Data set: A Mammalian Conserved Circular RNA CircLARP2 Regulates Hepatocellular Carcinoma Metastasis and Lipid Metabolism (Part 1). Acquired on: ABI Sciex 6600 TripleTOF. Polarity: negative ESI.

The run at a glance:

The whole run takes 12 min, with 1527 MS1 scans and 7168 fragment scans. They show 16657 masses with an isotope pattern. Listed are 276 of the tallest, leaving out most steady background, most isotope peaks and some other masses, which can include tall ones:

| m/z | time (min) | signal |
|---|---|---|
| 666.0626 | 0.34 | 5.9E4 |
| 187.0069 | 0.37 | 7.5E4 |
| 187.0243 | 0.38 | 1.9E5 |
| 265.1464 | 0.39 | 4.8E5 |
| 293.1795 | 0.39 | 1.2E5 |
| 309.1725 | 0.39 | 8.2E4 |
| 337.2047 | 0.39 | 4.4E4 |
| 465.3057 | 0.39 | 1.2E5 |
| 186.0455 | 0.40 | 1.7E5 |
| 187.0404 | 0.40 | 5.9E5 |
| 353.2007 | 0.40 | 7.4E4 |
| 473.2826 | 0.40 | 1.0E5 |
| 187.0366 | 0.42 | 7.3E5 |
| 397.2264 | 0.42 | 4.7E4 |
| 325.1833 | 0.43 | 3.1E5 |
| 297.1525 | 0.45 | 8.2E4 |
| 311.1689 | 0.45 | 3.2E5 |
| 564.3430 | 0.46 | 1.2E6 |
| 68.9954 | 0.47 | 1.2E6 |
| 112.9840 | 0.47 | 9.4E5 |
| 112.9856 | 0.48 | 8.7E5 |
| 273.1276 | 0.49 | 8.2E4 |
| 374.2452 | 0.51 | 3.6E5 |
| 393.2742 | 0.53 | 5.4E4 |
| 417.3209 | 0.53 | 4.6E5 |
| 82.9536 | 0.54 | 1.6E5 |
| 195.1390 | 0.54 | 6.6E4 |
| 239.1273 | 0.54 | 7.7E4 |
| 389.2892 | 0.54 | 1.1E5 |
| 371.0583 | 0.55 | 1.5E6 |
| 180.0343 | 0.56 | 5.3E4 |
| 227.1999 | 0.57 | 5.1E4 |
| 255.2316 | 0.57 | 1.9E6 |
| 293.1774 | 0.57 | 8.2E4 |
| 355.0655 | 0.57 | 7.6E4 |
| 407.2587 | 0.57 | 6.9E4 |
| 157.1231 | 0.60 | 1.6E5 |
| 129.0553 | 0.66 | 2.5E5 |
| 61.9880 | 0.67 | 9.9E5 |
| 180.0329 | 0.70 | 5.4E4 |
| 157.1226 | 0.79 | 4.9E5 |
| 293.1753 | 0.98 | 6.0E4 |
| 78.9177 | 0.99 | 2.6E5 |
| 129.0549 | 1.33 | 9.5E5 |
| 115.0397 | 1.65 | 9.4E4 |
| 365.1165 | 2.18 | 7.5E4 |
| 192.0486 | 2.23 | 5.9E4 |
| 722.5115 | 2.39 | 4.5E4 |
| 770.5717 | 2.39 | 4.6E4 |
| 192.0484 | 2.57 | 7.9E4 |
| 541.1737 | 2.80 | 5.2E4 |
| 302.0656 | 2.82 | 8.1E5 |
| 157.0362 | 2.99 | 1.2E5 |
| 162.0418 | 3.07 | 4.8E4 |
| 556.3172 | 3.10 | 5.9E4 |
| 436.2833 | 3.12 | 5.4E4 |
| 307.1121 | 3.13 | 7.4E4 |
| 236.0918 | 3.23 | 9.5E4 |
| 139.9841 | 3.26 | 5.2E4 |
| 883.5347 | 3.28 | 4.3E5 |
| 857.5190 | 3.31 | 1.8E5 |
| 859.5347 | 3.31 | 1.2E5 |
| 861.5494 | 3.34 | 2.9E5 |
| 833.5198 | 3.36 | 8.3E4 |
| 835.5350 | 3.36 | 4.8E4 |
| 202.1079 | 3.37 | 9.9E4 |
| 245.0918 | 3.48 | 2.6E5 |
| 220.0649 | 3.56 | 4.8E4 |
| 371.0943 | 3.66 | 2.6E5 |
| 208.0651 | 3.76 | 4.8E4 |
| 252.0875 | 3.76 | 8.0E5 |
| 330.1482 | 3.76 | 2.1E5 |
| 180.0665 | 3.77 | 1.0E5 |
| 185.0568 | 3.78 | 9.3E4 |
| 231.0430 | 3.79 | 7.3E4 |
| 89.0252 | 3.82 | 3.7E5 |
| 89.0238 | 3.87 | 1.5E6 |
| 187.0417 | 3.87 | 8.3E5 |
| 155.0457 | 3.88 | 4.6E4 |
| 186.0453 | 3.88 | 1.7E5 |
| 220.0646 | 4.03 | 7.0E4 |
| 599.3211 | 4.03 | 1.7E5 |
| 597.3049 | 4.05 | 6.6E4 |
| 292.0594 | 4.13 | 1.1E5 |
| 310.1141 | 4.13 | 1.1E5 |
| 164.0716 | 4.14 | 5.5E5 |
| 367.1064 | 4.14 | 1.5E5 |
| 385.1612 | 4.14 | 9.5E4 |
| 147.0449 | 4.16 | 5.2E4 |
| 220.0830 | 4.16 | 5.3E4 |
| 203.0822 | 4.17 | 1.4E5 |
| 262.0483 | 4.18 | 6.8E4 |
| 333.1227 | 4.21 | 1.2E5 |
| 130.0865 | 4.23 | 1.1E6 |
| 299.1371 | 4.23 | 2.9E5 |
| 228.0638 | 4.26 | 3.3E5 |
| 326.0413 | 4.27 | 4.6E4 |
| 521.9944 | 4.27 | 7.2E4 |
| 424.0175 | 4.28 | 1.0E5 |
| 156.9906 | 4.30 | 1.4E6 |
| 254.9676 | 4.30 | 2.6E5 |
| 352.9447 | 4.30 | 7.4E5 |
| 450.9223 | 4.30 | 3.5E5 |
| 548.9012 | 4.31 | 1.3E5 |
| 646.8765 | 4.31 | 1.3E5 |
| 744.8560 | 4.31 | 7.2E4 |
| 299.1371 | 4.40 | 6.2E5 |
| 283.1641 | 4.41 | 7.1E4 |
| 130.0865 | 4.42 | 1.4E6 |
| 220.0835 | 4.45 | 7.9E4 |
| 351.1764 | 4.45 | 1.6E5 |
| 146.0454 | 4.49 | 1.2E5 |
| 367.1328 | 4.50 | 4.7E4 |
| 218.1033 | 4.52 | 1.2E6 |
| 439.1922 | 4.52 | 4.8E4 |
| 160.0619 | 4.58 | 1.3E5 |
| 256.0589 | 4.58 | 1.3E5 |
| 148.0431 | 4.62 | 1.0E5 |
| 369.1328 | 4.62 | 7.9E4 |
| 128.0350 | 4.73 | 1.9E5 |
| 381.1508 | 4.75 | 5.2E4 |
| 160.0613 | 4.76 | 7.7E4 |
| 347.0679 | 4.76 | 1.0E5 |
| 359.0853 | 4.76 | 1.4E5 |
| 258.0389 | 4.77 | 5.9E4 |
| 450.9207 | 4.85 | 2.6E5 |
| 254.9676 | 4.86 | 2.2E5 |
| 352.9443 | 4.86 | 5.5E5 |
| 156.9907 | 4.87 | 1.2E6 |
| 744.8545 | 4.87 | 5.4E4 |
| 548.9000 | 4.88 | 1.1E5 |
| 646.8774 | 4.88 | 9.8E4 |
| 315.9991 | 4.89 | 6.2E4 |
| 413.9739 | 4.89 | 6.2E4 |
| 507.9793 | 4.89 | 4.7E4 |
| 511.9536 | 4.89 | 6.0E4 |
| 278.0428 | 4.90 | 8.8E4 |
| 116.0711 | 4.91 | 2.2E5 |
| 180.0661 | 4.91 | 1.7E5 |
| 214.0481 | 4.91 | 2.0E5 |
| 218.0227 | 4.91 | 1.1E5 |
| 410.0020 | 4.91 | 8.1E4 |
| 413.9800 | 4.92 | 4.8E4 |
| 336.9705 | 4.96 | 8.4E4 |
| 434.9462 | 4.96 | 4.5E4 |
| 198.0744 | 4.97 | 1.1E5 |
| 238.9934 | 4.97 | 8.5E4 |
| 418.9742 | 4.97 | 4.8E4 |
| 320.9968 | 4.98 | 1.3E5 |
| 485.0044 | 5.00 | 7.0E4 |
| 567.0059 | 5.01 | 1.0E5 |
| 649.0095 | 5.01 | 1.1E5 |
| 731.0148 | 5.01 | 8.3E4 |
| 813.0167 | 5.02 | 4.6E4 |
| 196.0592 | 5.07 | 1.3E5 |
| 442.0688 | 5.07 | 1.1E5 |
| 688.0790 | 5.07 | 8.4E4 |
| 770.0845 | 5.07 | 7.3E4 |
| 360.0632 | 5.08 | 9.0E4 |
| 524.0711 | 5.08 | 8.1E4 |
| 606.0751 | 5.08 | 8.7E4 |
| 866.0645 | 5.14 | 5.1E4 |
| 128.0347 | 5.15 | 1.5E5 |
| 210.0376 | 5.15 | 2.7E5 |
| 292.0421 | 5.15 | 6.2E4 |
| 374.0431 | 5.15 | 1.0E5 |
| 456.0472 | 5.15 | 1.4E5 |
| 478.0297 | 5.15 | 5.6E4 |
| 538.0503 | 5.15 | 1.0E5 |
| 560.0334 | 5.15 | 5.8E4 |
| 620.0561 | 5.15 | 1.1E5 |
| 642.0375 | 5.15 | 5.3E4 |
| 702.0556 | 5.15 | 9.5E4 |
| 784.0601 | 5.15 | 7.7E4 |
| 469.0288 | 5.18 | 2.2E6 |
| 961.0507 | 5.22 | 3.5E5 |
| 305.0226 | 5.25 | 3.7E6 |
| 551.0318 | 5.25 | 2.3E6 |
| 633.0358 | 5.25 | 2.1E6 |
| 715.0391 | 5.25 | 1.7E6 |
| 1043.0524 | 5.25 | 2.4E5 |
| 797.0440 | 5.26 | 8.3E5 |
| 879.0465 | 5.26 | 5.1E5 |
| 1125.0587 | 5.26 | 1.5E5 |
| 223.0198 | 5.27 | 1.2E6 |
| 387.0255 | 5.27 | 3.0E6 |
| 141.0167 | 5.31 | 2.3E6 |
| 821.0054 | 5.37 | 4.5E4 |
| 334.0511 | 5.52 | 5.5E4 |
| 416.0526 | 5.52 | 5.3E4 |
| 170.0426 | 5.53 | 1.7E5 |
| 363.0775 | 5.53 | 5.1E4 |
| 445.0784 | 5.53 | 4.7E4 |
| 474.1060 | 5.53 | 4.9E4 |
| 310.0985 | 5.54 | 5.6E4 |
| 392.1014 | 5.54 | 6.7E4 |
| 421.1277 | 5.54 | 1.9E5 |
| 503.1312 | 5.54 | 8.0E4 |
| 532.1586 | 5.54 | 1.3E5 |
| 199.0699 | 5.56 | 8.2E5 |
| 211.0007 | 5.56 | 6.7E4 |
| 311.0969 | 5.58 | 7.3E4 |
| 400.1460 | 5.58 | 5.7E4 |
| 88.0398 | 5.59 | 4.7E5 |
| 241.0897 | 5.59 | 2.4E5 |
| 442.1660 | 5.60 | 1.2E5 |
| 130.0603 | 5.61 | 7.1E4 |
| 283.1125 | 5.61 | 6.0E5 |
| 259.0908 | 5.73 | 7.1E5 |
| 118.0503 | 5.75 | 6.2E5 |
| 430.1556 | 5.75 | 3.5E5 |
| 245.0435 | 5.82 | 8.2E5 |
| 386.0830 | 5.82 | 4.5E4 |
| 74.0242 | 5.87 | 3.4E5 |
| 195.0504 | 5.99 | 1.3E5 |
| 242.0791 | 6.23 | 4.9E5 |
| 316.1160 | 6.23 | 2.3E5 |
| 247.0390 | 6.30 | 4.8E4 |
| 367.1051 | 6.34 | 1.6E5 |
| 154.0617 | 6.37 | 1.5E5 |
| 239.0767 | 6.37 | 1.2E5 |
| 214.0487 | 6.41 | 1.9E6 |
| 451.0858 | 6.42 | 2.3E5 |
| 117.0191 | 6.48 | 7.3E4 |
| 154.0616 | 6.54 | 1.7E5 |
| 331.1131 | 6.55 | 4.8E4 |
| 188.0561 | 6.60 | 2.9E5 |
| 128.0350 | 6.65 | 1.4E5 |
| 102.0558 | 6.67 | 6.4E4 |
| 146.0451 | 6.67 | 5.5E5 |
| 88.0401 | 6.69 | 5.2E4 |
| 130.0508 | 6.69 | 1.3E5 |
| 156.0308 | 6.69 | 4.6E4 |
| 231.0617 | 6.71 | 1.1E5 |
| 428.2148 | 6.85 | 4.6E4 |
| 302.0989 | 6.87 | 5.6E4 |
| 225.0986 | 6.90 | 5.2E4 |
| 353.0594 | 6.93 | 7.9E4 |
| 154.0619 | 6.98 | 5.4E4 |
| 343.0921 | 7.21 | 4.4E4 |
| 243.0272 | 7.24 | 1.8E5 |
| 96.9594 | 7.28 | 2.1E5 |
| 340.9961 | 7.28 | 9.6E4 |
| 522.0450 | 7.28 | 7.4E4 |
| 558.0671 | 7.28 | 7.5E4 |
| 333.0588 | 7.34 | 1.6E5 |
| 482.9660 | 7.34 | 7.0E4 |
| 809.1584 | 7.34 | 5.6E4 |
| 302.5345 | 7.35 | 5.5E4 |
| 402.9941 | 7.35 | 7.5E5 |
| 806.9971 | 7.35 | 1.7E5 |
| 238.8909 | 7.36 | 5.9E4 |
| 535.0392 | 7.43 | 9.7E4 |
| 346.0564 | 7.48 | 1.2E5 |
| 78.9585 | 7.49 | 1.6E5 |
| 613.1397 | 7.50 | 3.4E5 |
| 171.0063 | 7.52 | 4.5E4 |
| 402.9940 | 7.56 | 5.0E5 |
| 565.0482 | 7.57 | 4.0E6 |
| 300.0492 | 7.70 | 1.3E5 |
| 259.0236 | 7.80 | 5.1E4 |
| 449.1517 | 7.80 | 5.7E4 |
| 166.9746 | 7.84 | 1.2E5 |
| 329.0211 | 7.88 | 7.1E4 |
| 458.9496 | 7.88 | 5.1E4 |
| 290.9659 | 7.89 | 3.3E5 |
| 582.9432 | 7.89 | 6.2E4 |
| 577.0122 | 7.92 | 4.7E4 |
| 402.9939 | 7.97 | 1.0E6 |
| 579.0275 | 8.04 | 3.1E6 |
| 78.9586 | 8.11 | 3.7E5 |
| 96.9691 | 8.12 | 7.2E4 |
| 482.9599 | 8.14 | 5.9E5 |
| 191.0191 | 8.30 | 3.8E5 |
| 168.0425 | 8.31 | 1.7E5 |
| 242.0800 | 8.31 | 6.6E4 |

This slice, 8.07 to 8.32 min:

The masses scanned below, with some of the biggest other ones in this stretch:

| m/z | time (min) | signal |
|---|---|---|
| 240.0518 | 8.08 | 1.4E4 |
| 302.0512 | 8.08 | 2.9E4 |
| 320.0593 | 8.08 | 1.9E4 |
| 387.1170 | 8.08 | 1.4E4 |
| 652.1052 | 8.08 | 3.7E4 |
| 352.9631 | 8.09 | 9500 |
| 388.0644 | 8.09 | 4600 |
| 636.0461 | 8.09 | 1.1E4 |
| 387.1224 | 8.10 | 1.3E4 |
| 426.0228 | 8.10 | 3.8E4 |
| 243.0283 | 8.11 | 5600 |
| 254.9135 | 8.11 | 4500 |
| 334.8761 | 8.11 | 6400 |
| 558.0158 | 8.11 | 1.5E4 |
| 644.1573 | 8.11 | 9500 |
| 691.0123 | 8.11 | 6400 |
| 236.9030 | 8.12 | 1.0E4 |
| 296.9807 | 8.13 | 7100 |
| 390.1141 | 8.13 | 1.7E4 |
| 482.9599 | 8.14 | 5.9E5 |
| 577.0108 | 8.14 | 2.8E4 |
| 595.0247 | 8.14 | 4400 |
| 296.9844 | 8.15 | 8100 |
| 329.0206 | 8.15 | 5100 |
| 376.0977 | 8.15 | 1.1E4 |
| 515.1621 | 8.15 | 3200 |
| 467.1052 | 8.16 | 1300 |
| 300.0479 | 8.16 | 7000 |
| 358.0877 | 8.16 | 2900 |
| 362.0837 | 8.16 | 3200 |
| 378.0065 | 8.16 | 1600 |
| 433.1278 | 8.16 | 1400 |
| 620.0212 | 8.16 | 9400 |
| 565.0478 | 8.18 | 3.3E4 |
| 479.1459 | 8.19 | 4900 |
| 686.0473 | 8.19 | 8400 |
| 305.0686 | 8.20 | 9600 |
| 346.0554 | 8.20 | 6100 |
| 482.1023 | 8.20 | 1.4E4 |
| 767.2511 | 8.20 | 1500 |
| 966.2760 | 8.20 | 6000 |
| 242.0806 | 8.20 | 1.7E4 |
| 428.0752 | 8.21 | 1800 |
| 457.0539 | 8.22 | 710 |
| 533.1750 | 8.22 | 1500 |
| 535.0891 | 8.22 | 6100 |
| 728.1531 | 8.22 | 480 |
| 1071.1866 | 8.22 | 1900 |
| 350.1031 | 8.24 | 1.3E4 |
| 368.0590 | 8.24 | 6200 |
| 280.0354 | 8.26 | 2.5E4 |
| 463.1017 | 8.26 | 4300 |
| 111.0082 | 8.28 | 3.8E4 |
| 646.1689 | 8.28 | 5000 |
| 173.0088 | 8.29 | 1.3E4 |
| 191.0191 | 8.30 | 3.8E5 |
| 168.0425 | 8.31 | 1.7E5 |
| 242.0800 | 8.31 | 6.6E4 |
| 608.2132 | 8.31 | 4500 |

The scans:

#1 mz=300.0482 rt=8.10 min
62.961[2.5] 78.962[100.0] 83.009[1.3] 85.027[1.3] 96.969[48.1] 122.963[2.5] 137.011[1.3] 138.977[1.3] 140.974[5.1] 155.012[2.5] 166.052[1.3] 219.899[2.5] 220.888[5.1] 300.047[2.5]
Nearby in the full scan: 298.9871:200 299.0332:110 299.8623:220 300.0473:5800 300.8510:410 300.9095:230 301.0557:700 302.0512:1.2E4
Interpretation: Composition C8H15NO9P-; not identified further. This scan alone may not settle the call. Much of the strong signal is not assigned to this ion.

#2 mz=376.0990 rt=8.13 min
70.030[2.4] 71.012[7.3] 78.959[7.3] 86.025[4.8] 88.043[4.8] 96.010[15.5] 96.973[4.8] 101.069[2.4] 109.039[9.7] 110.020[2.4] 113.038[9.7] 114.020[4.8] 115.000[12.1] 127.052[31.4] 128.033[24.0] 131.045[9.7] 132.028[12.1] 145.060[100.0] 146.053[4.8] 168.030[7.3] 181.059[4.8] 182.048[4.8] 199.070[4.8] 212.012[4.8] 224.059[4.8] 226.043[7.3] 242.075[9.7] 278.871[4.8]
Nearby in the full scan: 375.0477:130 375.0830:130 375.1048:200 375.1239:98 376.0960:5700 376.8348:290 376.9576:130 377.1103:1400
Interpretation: Composition C13H18N3O10-; not identified further. This scan alone may not settle the call.

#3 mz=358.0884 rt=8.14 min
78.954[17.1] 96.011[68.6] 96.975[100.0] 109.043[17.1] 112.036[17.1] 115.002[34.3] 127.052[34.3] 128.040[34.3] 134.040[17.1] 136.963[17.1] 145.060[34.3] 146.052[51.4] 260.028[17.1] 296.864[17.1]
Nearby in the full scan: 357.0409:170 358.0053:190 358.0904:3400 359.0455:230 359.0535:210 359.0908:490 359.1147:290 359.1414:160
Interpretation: Best ion formula, uncertain: C13H16N3O9-. This ion alone may not settle the call. Much of the strong signal is not assigned to this ion.

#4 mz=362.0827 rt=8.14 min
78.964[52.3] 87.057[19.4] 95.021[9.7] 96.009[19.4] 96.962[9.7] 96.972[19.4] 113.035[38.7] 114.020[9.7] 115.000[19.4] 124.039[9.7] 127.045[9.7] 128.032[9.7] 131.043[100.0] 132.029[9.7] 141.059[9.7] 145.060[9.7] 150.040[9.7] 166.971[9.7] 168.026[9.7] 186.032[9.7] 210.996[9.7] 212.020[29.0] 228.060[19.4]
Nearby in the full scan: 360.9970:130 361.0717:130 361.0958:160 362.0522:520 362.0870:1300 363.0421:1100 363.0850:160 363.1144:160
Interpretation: Composition C12H16N3O10-; not identified further. This scan alone may not settle the call.

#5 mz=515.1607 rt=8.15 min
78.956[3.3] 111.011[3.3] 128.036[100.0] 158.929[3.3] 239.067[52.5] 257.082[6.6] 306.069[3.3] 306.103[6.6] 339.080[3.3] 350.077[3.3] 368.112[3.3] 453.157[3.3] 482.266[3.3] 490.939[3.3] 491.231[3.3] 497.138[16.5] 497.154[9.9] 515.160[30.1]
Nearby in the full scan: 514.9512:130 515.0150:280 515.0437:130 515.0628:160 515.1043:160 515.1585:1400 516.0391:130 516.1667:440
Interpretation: Ion C20H27N4O12-, likely [M-H]- of C20H28N4O12; structure open.
Fragment ions: m/z 515.160 C20H27N4O12- (precursor) | m/z 497.154 C20H25N4O11- (H2O lost) | m/z 306.103 C8H20NO11- | m/z 239.067 C10H11N2O5- | m/z 128.036 C5H6NO3-
Ranked candidates for C20H28N4O12 [M-H]-: O=C(O)CCC(NC(=O)C(CCC(=O)O)NC(=O)C(CCC(=O)O)NC(=O)C1CCC(=O)N1)C(=O)O (in silico) (0.13) | O=C(O)CCC1NC(=O)C(CCC(=O)O)NC(=O)C(CCC(=O)O)NC(=O)C(CCC(=O)O)NC1=O (in silico) (0.07) | something else (0.80)

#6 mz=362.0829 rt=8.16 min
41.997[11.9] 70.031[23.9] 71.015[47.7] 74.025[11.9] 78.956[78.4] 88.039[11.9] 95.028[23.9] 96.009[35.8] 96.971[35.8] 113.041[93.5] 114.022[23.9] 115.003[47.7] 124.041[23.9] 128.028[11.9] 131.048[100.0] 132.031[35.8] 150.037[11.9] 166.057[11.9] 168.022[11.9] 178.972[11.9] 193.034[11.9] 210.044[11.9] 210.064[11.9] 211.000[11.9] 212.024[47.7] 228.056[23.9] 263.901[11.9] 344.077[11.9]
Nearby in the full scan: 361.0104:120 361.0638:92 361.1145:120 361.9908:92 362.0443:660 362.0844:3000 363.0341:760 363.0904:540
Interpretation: Ion C12H16N3O10-, likely [M-H]- of C12H17N3O10; structure open.
Fragment ions: m/z 193.034 C6H9O7- | m/z 132.031 C4H6NO4- | m/z 124.041 C6H6NO2- | m/z 115.003 C4H3O4- | m/z 113.041 C9H5- | m/z 96.009 C4H2NO2- | m/z 88.039 C3H6NO2- | m/z 74.025 C2H4NO2- | m/z 41.997 CNO-
Ranked candidates for C12H17N3O10 [M-H]-: Asp-Asp-Asp, NC(CC(=O)O)C(=O)NC(CC(=O)O)C(=O)NC(CC(=O)O)C(=O)O (0.46) | something else (0.54)

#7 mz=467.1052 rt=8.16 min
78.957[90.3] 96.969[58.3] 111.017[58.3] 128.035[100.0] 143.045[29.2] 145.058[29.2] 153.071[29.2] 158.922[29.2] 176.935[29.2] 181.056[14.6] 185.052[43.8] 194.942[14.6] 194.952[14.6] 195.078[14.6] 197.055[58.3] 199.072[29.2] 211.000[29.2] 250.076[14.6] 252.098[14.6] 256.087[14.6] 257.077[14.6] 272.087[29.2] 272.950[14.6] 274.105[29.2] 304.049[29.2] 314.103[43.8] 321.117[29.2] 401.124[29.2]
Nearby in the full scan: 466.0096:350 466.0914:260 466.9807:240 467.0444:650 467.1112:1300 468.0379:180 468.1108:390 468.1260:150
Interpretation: By mass alone: 143.045 C5H7N2O3-. No confident formula. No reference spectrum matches.

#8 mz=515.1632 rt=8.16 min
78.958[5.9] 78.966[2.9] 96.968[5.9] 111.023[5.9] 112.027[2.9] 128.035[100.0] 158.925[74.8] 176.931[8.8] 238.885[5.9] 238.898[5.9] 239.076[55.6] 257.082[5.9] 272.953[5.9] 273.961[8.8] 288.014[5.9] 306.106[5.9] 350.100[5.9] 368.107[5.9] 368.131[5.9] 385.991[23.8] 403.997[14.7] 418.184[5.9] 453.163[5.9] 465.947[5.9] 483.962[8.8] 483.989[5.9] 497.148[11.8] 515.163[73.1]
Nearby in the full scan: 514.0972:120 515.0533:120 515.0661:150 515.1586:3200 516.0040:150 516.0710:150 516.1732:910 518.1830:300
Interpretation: Ion C20H27N4O12-, likely [M-H]- of C20H28N4O12; structure open. This scan alone may not settle the call.
Fragment ions: m/z 515.163 C20H27N4O12- (precursor) | m/z 497.148 C20H25N4O11- (H2O lost) | m/z 453.163 C19H25N4O9- (CH2O3 lost) | m/z 368.131 C12H22N3O10- | m/z 350.100 C15H16N3O7- | m/z 306.106 C8H20NO11- | m/z 239.076 C8H15O8- | m/z 128.035 C5H6NO3-
Ranked candidates for C20H28N4O12 [M-H]-: O=C(O)CCC(NC(=O)C(CCC(=O)O)NC(=O)C(CCC(=O)O)NC(=O)C1CCC(=O)N1)C(=O)O (in silico) (0.10) | O=C(O)CCC1NC(=O)C(CCC(=O)O)NC(=O)C(CCC(=O)O)NC(=O)C(CCC(=O)O)NC1=O (in silico) (0.05) | something else (0.85)

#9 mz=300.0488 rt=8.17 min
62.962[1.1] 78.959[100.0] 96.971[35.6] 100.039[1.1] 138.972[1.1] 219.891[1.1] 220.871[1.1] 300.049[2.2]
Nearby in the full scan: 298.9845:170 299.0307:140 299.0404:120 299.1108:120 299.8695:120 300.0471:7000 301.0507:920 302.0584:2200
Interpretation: Ion C8H15NO9P-, likely [M-H]- of C8H16NO9P; structure open.
Fragment ions: m/z 300.049 C8H15NO9P- (precursor) | m/z 96.971 H2O4P- | m/z 78.959 O3P-
Ranked candidates for C8H16NO9P [M-H]-: N-Acetyl-glucosamine 1-phosphate, CC(=O)NC1C(OP(=O)(O)O)OC(CO)C(O)C1O (0.06) | N-Acetyl-D-Glucosamine 6-Phosphate, CC(=O)NC1C(O)OC(COP(=O)(O)O)C(O)C1O (0.06) | something else (0.88)

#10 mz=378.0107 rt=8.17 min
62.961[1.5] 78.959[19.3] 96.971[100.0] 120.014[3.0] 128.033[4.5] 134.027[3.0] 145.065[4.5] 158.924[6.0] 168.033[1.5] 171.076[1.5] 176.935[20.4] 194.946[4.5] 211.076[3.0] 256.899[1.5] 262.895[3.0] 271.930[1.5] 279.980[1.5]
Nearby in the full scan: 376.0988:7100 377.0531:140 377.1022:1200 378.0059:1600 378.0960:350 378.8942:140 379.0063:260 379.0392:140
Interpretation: Reads as inorganic or metal-containing ion.

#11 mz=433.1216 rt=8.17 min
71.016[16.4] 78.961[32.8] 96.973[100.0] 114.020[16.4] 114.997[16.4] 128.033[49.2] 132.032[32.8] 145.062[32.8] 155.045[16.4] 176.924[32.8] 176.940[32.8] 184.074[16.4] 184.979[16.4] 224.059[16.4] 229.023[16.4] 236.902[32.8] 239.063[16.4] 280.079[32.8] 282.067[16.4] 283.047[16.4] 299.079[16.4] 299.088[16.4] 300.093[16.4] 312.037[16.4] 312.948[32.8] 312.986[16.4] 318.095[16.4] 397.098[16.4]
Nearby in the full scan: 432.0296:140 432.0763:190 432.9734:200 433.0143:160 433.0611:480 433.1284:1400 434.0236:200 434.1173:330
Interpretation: Ion C13H26N2O12P-, likely [M+HCOO]- of C12H25N2O10P; structure open. This ion alone may not settle the call.
Fragment ions: m/z 397.098 C13H22N2O10P- (2 H2O lost) | m/z 318.095 C9H21NO9P- | m/z 299.079 C12H16N2O5P- | m/z 280.079 C6H19NO9P- | m/z 229.023 C4H10N2O7P- | m/z 184.074 C5H15NO4P- | m/z 155.045 C6H7N2O3- | m/z 145.062 C5H9N2O3- | m/z 114.020 C4H4NO3-

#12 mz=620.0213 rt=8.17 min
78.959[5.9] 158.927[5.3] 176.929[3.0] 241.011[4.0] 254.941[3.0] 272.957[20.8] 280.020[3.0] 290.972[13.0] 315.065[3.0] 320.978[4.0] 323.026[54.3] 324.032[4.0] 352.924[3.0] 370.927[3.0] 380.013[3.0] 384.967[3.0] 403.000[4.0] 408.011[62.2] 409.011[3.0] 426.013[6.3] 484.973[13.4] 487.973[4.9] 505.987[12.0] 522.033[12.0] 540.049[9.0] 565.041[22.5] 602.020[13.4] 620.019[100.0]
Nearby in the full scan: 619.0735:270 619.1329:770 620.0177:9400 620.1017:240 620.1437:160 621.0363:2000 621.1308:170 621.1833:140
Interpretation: Best ion formula, uncertain: C15H21N5O16P3-. Likely class: Purine nucleotides.
Fragment ions: m/z 620.019 C15H21N5O16P3- (precursor) | m/z 78.959 O3P-
Ranked candidates for C15H22N5O16P3 [M-H]-: ADP-ribose 1"-2" cyclic phosphate, Nc1ncnc2c1ncn2C1OC(COP(=O)(O)OP(=O)(O)OCC2OC3OP(=O)(O)OC3C2O)C(O)C1O (0.41) | 2'-phospho-cyclic ADP-ribose, Nc1c2ncn3c2nc[n+]1C1OC(COP(=O)(O)OP(=O)([O-])OCC2OC3C(OP(=O)(O)O)C2O)C(O)C1O (0.12) | something else (0.47)

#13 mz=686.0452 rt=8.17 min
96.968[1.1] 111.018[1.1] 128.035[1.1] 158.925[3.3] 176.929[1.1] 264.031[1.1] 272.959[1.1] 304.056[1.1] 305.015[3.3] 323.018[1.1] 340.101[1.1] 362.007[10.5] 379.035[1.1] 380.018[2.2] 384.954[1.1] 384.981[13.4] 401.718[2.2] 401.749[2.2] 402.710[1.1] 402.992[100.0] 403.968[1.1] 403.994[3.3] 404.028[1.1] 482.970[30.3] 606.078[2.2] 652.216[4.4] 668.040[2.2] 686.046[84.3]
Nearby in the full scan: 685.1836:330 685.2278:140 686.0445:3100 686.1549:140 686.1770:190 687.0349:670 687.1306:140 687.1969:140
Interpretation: Ion C17H27N3O20P3-, likely [M-H]- of C17H28N3O20P3; structure open. Likely class: Pyrimidine nucleotides.
Ranked candidates for C17H28N3O20P3 [M-H]-: CC(=O)NC1C(OP(=O)(O)OP(=O)(O)OCC2OC(n3ccc(=O)[nH]c3=O)C(O)C2O)OC(CO)C(O)C1OP(=O)(O)O (0.16) | CC(=O)NC1C(OP(=O)(O)OP(=O)(O)OP(=O)(O)OCC2OC(n3ccc(=O)[nH]c3=O)C(O)C2O)OC(CO)C(O)C1O (in silico) (0.15) | CC(=O)NC1C(OP(=O)(O)OP(=O)(O)OCC2OC(n3ccc(=O)[nH]c3=O)C(O)C2O)OC(COP(=O)(O)O)C(O)C1O (0.06) | something else (0.63)

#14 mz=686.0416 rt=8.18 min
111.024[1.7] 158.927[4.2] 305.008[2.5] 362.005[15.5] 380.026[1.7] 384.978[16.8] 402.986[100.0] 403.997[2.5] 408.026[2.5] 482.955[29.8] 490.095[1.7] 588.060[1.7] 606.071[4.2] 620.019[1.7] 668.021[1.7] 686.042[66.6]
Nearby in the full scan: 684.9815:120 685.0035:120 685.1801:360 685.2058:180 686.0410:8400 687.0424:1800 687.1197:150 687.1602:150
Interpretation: Ion C17H27N3O20P3-, likely [M-H]- of C17H28N3O20P3; structure open. Likely class: Pyrimidine nucleotides. This scan alone may not settle the call.
Fragment ions: m/z 686.042 C17H27N3O20P3- (precursor) | m/z 606.071 C17H26N3O17P2- (HPO3 lost)
Ranked candidates for C17H28N3O20P3 [M-H]-: CC(=O)NC1C(OP(=O)(O)OP(=O)(O)OCC2OC(n3ccc(=O)[nH]c3=O)C(O)C2O)OC(CO)C(O)C1OP(=O)(O)O (0.14) | CC(=O)NC1C(OP(=O)(O)OP(=O)(O)OP(=O)(O)OCC2OC(n3ccc(=O)[nH]c3=O)C(O)C2O)OC(CO)C(O)C1O (in silico) (0.14) | CC(=O)NC1C(OP(=O)(O)OP(=O)(O)OCC2OC(n3ccc(=O)[nH]c3=O)C(O)C2O)OC(COP(=O)(O)O)C(O)C1O (0.06) | something else (0.66)

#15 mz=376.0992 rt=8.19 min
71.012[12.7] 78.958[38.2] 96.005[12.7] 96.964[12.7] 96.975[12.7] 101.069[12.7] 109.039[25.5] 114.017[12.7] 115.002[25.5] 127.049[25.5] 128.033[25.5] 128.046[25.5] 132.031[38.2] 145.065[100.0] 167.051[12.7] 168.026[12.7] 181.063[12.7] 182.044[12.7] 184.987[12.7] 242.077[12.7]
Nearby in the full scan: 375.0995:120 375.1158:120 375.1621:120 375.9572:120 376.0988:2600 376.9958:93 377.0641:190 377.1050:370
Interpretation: Ion C13H18N3O10-, likely [M-H]- of C13H19N3O10; structure open. Likely class: Carboxylic acids and derivatives.
Fragment ions: m/z 242.077 C9H12N3O5- | m/z 181.063 C8H9N2O3- | m/z 167.051 C12H7O- | m/z 145.065 C10H9O- | m/z 132.031 C4H6NO4- | m/z 128.046 C4H6N3O2-
Ranked candidates for C13H19N3O10 [M-H]-: Glu-Asp-Asp, NC(CCC(=O)O)C(=O)NC(CC(=O)O)C(=O)NC(CC(=O)O)C(=O)O (0.19) | NC(CCC(=O)NC(CC(=O)O)C(=O)NC(CC(=O)O)C(=O)O)C(=O)O (in silico) (0.16) | something else (0.65)

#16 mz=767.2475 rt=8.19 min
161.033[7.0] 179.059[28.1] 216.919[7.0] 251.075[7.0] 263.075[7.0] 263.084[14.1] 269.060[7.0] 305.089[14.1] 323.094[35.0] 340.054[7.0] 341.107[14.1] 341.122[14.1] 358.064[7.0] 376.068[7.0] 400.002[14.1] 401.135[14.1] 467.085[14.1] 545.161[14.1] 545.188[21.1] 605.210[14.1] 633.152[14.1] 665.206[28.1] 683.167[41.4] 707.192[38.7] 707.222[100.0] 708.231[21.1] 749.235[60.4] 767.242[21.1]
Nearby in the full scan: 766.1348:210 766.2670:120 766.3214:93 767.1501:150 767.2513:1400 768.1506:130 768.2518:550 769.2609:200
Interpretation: Mass differences fit H2O to 749.235, C2H4O2 to 707.222. No confident formula. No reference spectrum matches.

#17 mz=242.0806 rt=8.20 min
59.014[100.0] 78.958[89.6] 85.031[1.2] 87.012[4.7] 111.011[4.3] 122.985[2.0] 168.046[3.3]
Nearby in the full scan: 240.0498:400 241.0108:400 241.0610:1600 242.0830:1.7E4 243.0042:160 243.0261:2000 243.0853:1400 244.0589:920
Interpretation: Composition C7H17NO6P-; not identified further.
Fragment ions: m/z 78.958 O3P- | m/z 59.014 C2H3O2-
Ranked candidates for C7H18NO6P [M-H]-: CN(C)CCOP(=O)(O)OCC(O)CO (0.10) | something else (0.90)

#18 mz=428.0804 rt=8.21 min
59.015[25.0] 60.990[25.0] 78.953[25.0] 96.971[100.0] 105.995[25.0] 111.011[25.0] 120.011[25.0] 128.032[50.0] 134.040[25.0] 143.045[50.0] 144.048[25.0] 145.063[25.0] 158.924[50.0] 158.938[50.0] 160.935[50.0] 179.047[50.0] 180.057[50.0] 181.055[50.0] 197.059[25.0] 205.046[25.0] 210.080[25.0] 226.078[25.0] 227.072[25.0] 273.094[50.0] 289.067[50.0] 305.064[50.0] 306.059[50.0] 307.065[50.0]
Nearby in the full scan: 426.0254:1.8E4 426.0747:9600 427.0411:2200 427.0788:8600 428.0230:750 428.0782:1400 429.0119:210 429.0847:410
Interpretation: Composition C13H22N3O9S2-; not identified further. Likely class: Carboxylic acids and derivatives. This ion alone may not settle the call.
Fragment ions: m/z 210.080 C7H16NO4S- | m/z 197.059 C5H13N2O4S- | m/z 180.057 C11H6N3- | m/z 179.047 C8H7N2O3- | m/z 143.045 C5H7N2O3- | m/z 120.011 C3H6NO2S- | m/z 111.011 C2H7O3S- | m/z 59.015 C2H3O2-

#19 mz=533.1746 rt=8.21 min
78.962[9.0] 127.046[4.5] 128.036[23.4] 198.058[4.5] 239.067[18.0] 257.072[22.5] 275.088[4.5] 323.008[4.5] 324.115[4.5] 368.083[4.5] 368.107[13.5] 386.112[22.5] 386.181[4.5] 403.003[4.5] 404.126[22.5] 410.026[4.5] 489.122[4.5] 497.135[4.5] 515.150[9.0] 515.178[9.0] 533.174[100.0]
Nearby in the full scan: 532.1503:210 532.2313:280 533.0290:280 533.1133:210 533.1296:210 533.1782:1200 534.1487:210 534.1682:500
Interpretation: Best ion formula, uncertain: C20H29N4O13-. This ion alone may not settle the call.
Fragment ions: m/z 533.174 C20H29N4O13- (precursor) | m/z 386.181 C18H28NO8- | m/z 368.083 C12H18NO12- | m/z 275.088 C10H15N2O7- | m/z 239.067 C10H11N2O5- | m/z 128.036 C5H6NO3-

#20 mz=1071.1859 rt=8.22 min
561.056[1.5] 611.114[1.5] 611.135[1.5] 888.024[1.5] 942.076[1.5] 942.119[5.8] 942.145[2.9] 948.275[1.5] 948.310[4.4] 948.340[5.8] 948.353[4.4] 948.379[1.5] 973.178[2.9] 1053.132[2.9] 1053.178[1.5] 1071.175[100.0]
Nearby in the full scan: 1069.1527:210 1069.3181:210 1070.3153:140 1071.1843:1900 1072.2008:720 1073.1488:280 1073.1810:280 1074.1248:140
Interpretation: Mass differences fit H2O to 1053.178, C5H7NO3 to 942.145. No confident formula. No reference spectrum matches.

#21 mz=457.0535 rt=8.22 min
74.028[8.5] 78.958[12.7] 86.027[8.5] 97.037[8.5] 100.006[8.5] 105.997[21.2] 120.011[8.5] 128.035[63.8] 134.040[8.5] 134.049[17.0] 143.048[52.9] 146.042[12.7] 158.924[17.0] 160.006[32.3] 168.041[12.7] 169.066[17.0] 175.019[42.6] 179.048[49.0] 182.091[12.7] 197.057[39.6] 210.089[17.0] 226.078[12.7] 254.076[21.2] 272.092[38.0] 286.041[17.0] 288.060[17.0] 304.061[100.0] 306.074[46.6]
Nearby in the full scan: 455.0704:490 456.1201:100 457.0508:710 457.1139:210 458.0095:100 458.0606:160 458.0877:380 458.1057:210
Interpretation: Formula candidates: C12H19N4O11P2- 0.39. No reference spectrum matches.

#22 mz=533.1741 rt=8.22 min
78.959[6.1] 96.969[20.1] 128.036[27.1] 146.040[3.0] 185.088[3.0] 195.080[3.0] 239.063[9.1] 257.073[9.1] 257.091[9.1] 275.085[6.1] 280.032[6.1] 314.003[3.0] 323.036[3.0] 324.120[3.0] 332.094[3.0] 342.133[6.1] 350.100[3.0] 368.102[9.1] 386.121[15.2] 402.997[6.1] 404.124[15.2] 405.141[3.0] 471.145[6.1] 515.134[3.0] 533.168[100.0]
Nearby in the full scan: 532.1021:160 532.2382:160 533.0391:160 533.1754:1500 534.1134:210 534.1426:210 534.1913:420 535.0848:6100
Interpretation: Best ion formula, uncertain: C20H29N4O13-. This ion alone may not settle the call.
Fragment ions: m/z 533.168 C20H29N4O13- (precursor) | m/z 386.121 C15H20N3O9- | m/z 350.100 C15H16N3O7- | m/z 332.094 C8H18N3O11- | m/z 324.120 C14H18N3O6- | m/z 323.036 C9H11N2O11- | m/z 280.032 C8H10NO10- | m/z 128.036 C5H6NO3-

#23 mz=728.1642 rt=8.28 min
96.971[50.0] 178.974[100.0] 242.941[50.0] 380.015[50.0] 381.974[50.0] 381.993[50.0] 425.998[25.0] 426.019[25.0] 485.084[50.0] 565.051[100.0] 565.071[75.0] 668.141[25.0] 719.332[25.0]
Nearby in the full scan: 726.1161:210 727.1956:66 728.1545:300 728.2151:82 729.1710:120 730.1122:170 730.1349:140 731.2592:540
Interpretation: Mass differences fit C2H4O2 to 668.141. Formula candidates: C23H39NO23P- 0.21. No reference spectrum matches.

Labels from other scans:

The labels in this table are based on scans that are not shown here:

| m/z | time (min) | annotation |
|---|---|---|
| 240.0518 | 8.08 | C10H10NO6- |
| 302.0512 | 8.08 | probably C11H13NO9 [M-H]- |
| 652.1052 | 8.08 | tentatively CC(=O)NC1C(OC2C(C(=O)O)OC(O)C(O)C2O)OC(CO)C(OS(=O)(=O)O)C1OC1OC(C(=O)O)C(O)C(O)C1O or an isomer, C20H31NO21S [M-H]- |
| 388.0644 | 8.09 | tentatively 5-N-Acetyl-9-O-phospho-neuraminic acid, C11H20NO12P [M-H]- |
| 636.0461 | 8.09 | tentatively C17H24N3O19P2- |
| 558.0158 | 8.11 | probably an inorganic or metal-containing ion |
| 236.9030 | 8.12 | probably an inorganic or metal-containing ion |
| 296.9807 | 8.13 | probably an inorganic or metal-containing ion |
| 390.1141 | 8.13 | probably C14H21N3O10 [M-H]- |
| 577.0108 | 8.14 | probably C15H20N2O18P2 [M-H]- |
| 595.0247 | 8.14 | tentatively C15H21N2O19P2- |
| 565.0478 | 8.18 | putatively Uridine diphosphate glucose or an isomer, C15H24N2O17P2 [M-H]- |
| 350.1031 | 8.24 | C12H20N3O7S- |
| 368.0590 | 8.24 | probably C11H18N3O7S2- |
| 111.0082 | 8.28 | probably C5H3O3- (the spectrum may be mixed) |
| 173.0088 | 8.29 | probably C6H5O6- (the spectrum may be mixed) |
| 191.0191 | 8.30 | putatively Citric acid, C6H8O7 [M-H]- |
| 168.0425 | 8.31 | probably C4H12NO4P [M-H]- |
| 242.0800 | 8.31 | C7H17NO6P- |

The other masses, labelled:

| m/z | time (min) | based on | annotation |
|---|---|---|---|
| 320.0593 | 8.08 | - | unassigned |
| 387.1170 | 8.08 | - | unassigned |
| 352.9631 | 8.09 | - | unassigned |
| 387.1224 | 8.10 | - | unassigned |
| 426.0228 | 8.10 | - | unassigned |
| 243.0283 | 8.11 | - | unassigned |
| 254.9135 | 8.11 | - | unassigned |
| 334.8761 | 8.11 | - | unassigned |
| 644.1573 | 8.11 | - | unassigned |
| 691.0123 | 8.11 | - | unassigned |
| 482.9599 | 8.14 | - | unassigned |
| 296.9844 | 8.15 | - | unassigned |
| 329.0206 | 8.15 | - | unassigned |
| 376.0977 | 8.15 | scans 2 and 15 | probably C13H19N3O10 [M-H]- |
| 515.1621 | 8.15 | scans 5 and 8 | probably C20H28N4O12 [M-H]- |
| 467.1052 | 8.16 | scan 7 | unassigned |
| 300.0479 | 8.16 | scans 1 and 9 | probably C8H16NO9P [M-H]- |
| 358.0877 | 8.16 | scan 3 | tentatively C13H16N3O9- (the spectrum may be mixed) |
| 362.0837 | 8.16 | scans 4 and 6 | probably C12H17N3O10 [M-H]- |
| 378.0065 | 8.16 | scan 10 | probably an inorganic or metal-containing ion |
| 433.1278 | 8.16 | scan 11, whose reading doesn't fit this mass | unassigned |
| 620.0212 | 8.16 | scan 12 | tentatively C15H21N5O16P3- |
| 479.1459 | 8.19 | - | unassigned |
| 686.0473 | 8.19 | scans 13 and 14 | probably C17H28N3O20P3 [M-H]- |
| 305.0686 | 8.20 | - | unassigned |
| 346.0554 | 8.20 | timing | probably [M+HCOO]- of the molecule that gives 300.0479 (C8H16NO9P) |
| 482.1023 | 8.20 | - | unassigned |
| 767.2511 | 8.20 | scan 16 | unassigned |
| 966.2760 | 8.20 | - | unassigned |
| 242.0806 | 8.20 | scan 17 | C7H17NO6P- |
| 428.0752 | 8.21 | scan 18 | probably C13H22N3O9S2- |
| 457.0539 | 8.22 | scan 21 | unassigned |
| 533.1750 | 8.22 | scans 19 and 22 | tentatively C20H29N4O13- |
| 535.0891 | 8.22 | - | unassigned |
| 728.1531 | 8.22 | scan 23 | unassigned |
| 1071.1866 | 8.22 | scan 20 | unassigned |
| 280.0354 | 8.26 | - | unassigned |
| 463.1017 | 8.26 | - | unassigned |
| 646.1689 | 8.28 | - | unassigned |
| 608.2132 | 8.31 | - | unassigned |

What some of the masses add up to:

- At 8.16 min, 2 masses probably come from one molecule, C8H16NO9P: 300.0479 [M-H]- and 346.0554 [M+HCOO]-.